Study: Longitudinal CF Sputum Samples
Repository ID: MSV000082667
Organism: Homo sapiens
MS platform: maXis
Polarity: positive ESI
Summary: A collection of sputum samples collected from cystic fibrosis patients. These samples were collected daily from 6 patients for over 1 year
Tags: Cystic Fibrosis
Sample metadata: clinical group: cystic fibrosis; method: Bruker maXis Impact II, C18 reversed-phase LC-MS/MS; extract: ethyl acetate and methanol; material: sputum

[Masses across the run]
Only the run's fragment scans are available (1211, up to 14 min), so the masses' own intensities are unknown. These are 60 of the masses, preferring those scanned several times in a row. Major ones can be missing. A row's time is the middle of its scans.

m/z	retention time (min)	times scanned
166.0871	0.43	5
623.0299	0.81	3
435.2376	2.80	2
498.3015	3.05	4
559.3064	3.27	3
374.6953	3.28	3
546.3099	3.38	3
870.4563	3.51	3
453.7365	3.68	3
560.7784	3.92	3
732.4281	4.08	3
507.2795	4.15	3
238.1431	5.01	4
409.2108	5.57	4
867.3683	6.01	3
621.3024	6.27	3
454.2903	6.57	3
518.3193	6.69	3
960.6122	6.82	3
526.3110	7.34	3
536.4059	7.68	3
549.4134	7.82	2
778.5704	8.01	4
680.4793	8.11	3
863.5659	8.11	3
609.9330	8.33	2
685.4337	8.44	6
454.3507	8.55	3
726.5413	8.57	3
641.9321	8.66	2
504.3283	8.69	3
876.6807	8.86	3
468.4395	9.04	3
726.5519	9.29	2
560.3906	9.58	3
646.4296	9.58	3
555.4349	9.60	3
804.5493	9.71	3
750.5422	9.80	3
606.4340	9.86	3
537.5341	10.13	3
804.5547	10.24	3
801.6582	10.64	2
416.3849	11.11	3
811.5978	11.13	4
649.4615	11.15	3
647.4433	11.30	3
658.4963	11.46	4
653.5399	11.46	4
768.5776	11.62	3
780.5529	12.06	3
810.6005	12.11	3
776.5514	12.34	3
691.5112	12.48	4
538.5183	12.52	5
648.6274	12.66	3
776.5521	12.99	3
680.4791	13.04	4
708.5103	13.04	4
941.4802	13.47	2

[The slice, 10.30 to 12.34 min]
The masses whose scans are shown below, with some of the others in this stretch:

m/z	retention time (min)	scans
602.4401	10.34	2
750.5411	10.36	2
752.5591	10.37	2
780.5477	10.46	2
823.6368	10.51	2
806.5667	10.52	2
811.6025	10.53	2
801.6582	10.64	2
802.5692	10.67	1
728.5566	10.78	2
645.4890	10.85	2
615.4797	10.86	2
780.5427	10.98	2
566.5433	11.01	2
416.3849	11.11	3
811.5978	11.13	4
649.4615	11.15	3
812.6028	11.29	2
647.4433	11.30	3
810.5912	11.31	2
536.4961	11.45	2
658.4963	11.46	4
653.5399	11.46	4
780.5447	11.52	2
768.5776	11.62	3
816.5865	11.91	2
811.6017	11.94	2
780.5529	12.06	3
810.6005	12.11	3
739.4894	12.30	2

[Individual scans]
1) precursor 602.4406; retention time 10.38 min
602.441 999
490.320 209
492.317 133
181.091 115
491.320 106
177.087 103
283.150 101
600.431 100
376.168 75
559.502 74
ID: Best ion formula, uncertain: C34H61NNaO6+. This scan alone may not settle the call.

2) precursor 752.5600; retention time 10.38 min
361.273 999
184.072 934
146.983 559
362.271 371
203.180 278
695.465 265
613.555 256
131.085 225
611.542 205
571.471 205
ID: Best ion formula, uncertain: C43H79NO7P+. Likely class: Glycerophospholipids.
Assigned peaks:
- 613.555 C41H73O3+
- 611.542 C41H71O3+
- 571.471 C37H63O4+
- 362.271 C22H36NO3+
- 361.273 C23H37O3+
- 203.180 C15H23+
- 131.085 C10H11+

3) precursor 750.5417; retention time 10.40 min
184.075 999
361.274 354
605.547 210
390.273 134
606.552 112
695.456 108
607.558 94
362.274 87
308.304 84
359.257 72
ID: Best ion formula, uncertain: C43H77NO7P+. Likely class: Glycerophospholipids.
Assigned peaks:
- 361.274 C23H37O3+
- 359.257 C23H35O3+

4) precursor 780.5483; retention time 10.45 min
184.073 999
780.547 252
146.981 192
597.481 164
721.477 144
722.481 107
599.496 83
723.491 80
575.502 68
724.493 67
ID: Best ion formula, uncertain: C42H80NNaO8P+. Likely class: Glycerophospholipids.
Assigned peaks:
- 780.547 C42H80NNaO8P+ (precursor)
- 724.493 C38H72NNaO8P+ (loss of C4H8)
- 723.491 C39H73NaO8P+ (loss of C3H7N)
- 721.477 C39H71NaO8P+ (loss of C3H9N)
- 146.981 C2H5NaO4P+

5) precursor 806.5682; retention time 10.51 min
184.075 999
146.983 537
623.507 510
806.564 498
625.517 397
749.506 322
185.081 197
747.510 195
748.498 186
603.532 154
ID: Ion C46H81NO8P+, likely [M+H]+ of C46H80NO8P; structure open. Likely class: Glycerophospholipids.
Assigned peaks:
- 806.564 C46H81NO8P+ (precursor)
- 748.498 C42H71NO8P+ (loss of C4H10)
- 185.081 C9H13O4+
- 184.075 C5H15NO4P+

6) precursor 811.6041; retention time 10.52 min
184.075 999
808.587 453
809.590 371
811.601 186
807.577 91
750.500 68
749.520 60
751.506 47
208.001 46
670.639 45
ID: A weak lead: PC 38:4, C46H84NO8P, [M+H]+. What was isolated is the M+1 isotope of that ion.

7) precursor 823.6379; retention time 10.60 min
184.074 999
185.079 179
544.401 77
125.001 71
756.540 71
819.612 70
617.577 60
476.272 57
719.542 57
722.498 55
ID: Likely the lipid PC O-40:5 (C48H88NO7P, [M+H]+). What was isolated is the M+1 isotope of that ion.

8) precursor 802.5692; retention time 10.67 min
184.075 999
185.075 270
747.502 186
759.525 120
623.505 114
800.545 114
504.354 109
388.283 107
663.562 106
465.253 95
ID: Best ion formula, uncertain: C45H82NNaO7P+. This ion alone may not settle the call.

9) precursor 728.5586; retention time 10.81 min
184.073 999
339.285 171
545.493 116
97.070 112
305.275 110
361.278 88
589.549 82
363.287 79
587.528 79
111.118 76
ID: Best ion formula, uncertain: C41H79NO7P+.
Assigned peaks:
- 545.493 C36H65O3+
- 184.073 C5H15NO4P+
- 111.118 C8H15+

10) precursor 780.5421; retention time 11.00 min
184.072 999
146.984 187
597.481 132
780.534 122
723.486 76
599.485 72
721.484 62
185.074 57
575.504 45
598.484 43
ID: Best ion formula, uncertain: C42H80NNaO8P+. Likely class: Glycerophospholipids.
Assigned peaks:
- 721.484 C39H71NaO8P+ (loss of C3H9N)
- 146.984 C4H4O4P+

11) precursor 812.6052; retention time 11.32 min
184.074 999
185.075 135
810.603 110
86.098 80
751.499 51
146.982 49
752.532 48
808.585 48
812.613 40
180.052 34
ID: A weak lead: PC 38:4, C46H84NO8P, [M+H]+. What was isolated is the M+2 isotope of that ion.

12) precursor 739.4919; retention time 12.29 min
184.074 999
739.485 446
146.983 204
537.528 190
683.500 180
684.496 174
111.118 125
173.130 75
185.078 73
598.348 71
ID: By mass alone: 111.118 C8H15+. No confident formula. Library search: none.

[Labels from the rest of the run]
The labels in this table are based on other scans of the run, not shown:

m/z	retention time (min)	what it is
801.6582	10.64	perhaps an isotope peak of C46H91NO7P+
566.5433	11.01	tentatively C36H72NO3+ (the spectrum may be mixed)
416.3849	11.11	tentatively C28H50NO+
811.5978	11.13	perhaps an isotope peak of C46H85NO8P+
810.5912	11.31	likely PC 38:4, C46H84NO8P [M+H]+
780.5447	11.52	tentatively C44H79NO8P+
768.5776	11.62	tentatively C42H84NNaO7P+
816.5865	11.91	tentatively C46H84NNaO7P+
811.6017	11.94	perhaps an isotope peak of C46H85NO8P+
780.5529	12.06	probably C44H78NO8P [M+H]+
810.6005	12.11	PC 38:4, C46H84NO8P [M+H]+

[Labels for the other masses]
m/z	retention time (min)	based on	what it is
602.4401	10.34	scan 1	tentatively C34H61NNaO6+
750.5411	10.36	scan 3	tentatively C43H77NO7P+
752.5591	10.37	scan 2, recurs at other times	tentatively C43H79NO7P+ (perhaps background, or a peak's tail)
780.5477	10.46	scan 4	tentatively C42H80NNaO8P+
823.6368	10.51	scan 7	perhaps an isotope peak of C48H89NO7P+
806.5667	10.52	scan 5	probably C46H80NO8P [M+H]+
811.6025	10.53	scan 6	perhaps an isotope peak of C46H85NO8P+
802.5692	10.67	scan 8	tentatively C45H82NNaO7P+
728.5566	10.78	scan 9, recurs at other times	tentatively C41H79NO7P+ (perhaps background, or a peak's tail)
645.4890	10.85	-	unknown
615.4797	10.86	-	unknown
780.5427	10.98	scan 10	tentatively C42H80NNaO8P+
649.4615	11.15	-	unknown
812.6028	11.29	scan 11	perhaps an isotope peak of C46H85NO8P+
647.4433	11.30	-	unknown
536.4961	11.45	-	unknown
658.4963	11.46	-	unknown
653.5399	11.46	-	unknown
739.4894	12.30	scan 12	unknown